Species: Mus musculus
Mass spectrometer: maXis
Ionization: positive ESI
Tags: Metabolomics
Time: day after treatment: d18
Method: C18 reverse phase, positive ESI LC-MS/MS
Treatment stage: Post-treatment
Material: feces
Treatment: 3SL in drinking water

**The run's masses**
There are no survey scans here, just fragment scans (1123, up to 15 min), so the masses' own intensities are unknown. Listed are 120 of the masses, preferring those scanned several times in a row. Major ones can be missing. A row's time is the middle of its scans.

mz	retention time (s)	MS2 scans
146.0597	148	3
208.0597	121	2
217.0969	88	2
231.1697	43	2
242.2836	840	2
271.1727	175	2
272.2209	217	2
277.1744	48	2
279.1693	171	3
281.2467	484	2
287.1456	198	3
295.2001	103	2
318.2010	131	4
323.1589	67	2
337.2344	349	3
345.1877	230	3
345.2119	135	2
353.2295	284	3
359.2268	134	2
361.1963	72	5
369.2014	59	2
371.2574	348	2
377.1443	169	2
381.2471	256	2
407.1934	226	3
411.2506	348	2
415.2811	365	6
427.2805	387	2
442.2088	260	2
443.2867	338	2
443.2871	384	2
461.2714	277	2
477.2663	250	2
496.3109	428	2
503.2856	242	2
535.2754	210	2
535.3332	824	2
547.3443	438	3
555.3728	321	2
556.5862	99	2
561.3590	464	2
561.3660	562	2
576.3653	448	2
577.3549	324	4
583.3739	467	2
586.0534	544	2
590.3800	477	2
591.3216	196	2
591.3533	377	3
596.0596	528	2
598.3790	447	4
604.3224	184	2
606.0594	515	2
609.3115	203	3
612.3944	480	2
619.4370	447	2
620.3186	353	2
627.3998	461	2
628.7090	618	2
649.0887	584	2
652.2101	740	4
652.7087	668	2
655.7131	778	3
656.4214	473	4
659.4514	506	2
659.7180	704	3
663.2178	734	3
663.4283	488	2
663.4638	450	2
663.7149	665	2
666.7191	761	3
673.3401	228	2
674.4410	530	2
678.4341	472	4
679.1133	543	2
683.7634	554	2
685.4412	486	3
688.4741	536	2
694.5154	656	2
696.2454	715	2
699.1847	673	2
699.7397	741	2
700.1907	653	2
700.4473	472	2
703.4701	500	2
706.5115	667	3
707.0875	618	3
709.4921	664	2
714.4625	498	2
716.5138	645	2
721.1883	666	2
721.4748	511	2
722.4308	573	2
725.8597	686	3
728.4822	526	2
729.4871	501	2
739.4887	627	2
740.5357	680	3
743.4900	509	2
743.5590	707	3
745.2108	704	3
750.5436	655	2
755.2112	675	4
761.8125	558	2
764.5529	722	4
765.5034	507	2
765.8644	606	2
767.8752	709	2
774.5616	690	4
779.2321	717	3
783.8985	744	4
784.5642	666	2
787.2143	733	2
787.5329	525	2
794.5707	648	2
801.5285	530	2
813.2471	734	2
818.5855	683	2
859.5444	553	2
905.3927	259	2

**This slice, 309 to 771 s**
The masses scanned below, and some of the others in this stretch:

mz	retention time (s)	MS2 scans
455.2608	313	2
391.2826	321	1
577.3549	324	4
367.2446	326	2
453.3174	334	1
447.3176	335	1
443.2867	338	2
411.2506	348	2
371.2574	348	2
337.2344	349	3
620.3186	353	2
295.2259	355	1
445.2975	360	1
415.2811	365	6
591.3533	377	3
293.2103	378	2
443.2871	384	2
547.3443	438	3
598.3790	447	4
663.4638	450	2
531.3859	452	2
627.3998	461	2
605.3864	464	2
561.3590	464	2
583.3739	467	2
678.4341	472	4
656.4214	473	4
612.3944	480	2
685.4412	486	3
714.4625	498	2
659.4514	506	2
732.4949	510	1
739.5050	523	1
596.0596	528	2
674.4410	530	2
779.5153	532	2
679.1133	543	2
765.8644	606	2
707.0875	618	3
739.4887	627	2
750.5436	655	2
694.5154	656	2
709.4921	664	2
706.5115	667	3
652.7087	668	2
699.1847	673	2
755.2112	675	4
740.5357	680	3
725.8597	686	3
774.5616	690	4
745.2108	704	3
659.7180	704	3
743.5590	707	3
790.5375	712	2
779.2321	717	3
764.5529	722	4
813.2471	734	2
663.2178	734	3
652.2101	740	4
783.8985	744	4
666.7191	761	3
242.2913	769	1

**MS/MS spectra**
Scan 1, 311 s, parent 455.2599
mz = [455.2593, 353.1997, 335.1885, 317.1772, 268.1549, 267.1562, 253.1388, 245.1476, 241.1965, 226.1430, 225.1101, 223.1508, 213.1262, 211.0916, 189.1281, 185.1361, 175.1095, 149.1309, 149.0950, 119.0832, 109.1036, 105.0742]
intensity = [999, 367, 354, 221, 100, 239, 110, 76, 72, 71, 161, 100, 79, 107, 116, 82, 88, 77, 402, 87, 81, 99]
Unassigned.

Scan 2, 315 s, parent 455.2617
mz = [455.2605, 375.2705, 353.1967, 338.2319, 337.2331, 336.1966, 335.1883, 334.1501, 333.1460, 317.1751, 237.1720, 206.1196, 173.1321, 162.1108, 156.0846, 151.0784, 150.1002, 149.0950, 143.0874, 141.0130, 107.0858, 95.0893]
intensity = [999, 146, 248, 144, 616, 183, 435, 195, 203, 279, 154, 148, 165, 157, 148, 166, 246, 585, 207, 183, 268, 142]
By mass alone: 173.1321 C13H17+, 107.0858 C8H11+.

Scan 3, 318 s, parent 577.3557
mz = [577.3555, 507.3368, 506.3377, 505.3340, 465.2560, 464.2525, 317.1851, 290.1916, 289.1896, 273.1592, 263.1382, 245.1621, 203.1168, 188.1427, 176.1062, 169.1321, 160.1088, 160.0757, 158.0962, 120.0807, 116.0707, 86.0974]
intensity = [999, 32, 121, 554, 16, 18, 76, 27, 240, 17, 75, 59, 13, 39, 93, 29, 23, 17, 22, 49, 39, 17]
By mass alone: 120.0807 C8H10N+, 116.0707 C5H10NO2+.

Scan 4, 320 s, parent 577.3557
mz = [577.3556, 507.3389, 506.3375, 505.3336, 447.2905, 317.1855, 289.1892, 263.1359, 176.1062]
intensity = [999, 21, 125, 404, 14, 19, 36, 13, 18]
Tentative composition C40H46N2Na+. Another ion of the same compound would help confirm this.

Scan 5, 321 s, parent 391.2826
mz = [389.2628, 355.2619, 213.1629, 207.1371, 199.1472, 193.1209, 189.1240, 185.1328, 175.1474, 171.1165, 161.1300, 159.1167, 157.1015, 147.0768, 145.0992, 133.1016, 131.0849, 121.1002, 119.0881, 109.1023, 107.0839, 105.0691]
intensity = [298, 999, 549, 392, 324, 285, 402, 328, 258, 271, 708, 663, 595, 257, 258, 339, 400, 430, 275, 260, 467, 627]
Ion C24H39O4+, likely [M+H]+ of C24H38O4; structure open.
Ranked candidates:
- CC(CCC(=O)O)C1CCC2C3CC(=O)C4CC(O)CCC4(C)C3CCC12C as [M+H]+ 16%
- 3beta,7beta-Dihydroxychol-5-en-24-oic Acid, CC(CCC(=O)O)C1CCC2C3C(O)C=C4CC(O)CCC4(C)C3CCC12C as [M+H]+ 6%
- Muricholic acid, CC(CCC(=O)O)C1CCC2C3C(O)C(O)C4CC(O)CCC4(C)C3CCC12C as [M+H-H2O]+ 4%
- 12alpha-hydroxy-3-oxo-5beta-cholan-24-oate, CC(CCC(=O)O)C1CCC2C3CCC4CC(=O)CCC4(C)C3CC(O)C12C as [M+H]+ 4%
- not listed 70%
Peak formulas, by exact mass:
- 105.0691 = C8H9+
- 121.1002 = C9H13+
- 131.0849 = C10H11+
- 133.1016 = C10H13+
- 157.1015 = C12H13+
- 159.1167 = C12H15+
- 171.1165 = C13H15+
- 175.1474 = C13H19+
- 185.1328 = C14H17+
- 193.1209 = C12H17O2+
- 199.1472 = C15H19+
- 207.1371 = C13H19O2+
- 213.1629 = C16H21+
- 355.2619 = C24H35O2+

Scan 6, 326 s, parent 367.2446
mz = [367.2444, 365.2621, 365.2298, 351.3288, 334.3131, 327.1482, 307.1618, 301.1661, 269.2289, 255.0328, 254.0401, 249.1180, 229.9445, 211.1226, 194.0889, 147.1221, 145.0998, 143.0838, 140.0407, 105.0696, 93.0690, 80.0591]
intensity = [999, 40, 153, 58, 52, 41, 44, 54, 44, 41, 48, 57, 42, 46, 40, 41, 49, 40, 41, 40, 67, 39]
By mass alone: 105.0696 C8H9+.

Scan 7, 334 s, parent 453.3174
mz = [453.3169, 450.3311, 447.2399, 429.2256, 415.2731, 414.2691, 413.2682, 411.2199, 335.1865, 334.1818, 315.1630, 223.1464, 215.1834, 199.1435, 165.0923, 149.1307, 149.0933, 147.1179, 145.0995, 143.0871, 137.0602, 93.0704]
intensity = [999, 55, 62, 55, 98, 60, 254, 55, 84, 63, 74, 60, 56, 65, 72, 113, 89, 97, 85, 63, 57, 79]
By mass alone: 93.0704 C7H9+.

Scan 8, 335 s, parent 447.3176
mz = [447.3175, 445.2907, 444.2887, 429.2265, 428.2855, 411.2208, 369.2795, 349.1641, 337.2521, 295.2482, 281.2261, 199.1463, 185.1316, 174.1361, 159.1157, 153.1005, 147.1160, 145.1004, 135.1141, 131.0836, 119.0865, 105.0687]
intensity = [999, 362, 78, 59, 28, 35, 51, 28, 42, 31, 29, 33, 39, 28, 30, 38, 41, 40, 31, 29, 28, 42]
By mass alone: 119.0865 C9H11+.

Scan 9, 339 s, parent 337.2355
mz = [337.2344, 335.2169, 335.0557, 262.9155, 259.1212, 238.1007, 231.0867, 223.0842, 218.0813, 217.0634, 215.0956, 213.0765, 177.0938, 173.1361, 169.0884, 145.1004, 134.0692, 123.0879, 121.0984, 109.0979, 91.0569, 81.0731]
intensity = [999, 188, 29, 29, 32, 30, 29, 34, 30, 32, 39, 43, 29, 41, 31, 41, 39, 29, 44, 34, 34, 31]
Tentative composition C20H33O4+. A better scan would help confirm this.

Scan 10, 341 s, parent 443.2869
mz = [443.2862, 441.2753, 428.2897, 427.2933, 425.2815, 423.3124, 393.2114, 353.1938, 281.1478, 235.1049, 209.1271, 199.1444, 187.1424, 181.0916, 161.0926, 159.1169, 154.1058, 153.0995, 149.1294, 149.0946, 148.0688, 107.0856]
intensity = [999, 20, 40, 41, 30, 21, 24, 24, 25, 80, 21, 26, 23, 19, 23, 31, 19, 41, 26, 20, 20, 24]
Tentative composition C24H40N2NaO4+. A better scan would help confirm this.
Peak formulas, by exact mass:
- 107.0856 = C8H11+
- 153.0995 = C6H14N2NaO+
- 159.1169 = C12H15+
- 187.1424 = C9H19N2O2+
- 235.1049 = C10H16N2NaO3+
- 443.2862 = C24H40N2NaO4+ precursor

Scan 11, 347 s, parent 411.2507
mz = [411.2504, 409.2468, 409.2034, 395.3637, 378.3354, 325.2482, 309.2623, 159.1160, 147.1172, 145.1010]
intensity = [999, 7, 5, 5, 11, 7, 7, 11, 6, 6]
Composition C24H36NaO4+; not identified further. A better scan would help confirm this.

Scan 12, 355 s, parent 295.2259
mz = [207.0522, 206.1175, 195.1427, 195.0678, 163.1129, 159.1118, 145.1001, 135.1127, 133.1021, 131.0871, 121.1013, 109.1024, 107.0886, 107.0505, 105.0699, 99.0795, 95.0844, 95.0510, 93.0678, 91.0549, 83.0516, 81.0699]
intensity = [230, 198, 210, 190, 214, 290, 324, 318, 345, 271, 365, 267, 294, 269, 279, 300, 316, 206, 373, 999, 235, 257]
Composition C18H31O3+; not identified further. Some main peaks are unassigned, so the spectrum may be mixed.

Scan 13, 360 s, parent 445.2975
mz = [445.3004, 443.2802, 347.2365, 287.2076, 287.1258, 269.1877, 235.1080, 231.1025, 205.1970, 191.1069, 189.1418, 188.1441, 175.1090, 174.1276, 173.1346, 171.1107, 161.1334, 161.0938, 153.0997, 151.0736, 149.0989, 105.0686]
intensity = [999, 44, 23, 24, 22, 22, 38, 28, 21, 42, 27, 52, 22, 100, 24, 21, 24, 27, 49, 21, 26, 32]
By mass alone: 174.1276 C12H16N+, 161.1334 C12H17+.

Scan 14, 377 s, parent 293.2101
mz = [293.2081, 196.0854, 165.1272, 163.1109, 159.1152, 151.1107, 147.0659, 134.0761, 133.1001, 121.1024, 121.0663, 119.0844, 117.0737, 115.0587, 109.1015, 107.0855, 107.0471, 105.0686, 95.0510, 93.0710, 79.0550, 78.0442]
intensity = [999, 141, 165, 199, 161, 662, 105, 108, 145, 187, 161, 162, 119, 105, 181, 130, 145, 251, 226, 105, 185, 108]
Tentative composition C18H29O3+.

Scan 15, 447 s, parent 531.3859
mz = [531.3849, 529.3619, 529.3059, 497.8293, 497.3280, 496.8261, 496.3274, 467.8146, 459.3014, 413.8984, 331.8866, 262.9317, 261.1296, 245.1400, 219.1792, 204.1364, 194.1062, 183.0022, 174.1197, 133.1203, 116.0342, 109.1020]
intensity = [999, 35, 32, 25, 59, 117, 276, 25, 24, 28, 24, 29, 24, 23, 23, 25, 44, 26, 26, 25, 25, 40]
By mass alone: 116.0342 C4H6NO3+, 109.1020 C8H13+.

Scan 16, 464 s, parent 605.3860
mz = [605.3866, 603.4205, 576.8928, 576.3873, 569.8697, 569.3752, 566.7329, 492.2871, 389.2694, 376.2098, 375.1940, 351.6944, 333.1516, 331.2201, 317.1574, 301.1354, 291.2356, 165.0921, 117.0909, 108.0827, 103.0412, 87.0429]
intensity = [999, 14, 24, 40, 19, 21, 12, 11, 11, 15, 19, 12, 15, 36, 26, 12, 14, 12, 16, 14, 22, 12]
By mass alone: 87.0429 C4H7O2+.

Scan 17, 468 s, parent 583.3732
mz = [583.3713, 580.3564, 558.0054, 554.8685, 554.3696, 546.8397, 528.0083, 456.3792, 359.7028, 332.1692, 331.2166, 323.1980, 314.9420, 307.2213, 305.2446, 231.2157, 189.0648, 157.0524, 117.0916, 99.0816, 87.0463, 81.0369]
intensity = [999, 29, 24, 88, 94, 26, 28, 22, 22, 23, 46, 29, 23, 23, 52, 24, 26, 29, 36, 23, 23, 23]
By mass alone: 117.0916 C6H13O2+.

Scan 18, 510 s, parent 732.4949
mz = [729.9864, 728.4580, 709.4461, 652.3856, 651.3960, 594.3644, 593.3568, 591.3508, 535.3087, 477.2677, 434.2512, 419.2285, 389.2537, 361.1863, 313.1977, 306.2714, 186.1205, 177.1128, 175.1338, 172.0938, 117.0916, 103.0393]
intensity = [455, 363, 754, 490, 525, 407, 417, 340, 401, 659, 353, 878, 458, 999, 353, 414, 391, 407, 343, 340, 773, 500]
By mass alone: 117.0916 C6H13O2+, 103.0393 C4H7O3+.

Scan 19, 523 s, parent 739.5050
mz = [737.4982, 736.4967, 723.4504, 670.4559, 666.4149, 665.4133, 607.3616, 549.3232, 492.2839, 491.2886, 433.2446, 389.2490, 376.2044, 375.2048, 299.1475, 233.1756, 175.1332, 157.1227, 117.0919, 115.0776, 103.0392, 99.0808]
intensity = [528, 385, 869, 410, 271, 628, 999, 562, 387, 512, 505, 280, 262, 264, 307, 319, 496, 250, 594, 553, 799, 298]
By mass alone: 157.1227 C9H17O2+, 117.0919 C6H13O2+, 103.0392 C4H7O3+.

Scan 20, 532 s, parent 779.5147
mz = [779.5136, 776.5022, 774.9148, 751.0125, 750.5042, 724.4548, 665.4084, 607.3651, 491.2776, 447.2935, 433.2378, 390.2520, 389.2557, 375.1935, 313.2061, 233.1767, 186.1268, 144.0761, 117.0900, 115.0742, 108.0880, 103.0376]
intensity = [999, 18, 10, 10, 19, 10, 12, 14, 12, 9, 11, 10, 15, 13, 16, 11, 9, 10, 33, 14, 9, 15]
By mass alone: 103.0376 C4H7O3+.

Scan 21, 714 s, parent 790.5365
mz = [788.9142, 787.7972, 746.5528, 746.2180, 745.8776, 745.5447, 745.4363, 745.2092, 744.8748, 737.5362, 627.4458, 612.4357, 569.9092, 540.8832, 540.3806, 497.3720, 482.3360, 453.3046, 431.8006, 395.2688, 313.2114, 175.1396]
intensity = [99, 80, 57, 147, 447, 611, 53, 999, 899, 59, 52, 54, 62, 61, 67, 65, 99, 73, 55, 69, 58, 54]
Tentative composition C45H77NO8P+. Some main peaks are unassigned, so the spectrum may be mixed.

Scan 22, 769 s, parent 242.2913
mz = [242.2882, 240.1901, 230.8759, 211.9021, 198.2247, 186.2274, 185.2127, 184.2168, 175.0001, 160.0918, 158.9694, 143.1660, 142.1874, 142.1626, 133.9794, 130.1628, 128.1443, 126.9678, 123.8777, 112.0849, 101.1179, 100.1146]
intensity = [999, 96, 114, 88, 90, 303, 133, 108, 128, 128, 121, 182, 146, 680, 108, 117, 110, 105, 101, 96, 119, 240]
Mass differences fit C4H8 to 186.2274.

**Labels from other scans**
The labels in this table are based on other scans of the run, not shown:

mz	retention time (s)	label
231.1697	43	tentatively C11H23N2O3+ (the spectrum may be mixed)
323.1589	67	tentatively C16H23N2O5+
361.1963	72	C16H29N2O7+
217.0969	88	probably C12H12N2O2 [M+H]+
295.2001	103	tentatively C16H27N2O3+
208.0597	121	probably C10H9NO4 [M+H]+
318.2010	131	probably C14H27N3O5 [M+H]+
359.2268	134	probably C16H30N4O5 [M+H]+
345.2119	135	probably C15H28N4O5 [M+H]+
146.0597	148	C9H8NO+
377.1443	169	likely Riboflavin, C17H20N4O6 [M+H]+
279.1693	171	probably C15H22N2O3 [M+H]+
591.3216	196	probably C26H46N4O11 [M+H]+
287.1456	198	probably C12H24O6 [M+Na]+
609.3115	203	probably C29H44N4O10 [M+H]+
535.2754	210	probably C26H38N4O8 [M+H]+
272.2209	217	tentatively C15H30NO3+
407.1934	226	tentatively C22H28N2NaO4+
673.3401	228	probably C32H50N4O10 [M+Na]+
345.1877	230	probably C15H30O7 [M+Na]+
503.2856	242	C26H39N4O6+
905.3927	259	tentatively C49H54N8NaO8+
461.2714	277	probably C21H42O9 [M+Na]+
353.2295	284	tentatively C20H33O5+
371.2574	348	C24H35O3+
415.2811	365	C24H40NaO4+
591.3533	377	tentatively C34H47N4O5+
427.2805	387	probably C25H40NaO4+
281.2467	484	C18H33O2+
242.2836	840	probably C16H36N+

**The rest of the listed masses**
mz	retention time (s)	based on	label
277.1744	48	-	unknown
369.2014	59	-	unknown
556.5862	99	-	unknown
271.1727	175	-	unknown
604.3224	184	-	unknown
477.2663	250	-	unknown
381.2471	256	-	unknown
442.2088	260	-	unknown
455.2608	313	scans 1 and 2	unknown
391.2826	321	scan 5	probably C24H38O4 [M+H]+
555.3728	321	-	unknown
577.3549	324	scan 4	tentatively C40H46N2Na+
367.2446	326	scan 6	unknown
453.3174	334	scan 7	unknown
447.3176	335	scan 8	unknown
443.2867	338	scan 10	tentatively C24H40N2NaO4+
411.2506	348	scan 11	probably C24H36NaO4+
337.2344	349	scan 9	tentatively C20H33O4+
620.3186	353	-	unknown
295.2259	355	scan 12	probably C18H31O3+ (the spectrum may be mixed)
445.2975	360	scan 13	unknown
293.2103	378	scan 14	tentatively C18H29O3+
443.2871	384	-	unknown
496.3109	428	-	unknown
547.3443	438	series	probably an ethoxylated polymer, in a series 44.026 Da apart in neutral mass
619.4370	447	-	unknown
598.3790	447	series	probably an ethoxylated polymer, in a series 44.026 Da apart in neutral mass
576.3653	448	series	probably an ethoxylated polymer, in a series 44.026 Da apart in neutral mass
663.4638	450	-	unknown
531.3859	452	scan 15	unknown
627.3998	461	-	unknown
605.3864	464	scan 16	unknown
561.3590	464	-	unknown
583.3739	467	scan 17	unknown
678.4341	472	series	probably an ethoxylated polymer, in a series 44.026 Da apart in neutral mass
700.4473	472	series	probably an ethoxylated polymer, in a series 44.026 Da apart in neutral mass
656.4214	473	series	probably an ethoxylated polymer, in a series 44.026 Da apart in neutral mass
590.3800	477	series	probably an ethoxylated polymer, in a series 44.026 Da apart in neutral mass
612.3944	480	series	probably an ethoxylated polymer, in a series 44.026 Da apart in neutral mass
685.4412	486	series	probably an ethoxylated polymer, in a series 44.026 Da apart in neutral mass
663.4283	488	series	probably an ethoxylated polymer, in a series 44.026 Da apart in neutral mass
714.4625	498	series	probably an ethoxylated polymer, in a series 44.026 Da apart in neutral mass
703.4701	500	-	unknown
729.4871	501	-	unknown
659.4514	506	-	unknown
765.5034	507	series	probably an ethoxylated polymer, in a series 44.026 Da apart in neutral mass
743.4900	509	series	probably an ethoxylated polymer, in a series 44.026 Da apart in neutral mass
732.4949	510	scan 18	unknown
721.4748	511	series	probably an ethoxylated polymer, in a series 44.026 Da apart in neutral mass
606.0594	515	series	probably an ethoxylated polymer, in a series 44.026 Da apart in neutral mass
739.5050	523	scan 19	unknown
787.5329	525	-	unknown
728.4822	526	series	probably an ethoxylated polymer, in a series 44.026 Da apart in neutral mass
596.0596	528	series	probably an ethoxylated polymer, in a series 44.026 Da apart in neutral mass
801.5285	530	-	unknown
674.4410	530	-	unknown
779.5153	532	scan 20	unknown
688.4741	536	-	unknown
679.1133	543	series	probably an ethoxylated polymer, in a series 44.026 Da apart in neutral mass
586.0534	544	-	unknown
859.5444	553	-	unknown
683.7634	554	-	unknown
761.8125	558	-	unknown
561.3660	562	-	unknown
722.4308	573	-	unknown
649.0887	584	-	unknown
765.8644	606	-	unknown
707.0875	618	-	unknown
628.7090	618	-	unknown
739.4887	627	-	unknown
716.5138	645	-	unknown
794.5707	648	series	probably an ethoxylated polymer, in a series 44.026 Da apart in neutral mass
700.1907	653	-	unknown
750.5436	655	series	probably an ethoxylated polymer, in a series 44.026 Da apart in neutral mass
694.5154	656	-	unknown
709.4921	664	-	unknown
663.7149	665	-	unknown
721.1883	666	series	probably an ethoxylated polymer, in a series 44.026 Da apart in neutral mass
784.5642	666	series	probably an ethoxylated polymer, in a series 44.026 Da apart in neutral mass
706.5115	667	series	probably an ethoxylated polymer, in a series 44.026 Da apart in neutral mass
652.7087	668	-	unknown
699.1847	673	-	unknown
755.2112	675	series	probably an ethoxylated polymer, in a series 44.026 Da apart in neutral mass
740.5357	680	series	probably an ethoxylated polymer, in a series 44.026 Da apart in neutral mass
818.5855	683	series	probably an ethoxylated polymer, in a series 44.026 Da apart in neutral mass
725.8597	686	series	probably an ethoxylated polymer, in a series 44.026 Da apart in neutral mass
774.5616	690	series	probably an ethoxylated polymer, in a series 44.026 Da apart in neutral mass
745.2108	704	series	probably an ethoxylated polymer, in a series 44.026 Da apart in neutral mass
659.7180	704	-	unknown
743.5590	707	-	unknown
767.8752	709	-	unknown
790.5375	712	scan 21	tentatively C45H77NO8P+ (the spectrum may be mixed)
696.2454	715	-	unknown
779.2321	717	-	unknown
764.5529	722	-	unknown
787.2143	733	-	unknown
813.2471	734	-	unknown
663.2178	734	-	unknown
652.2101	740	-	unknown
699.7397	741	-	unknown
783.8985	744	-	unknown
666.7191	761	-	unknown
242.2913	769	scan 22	unknown
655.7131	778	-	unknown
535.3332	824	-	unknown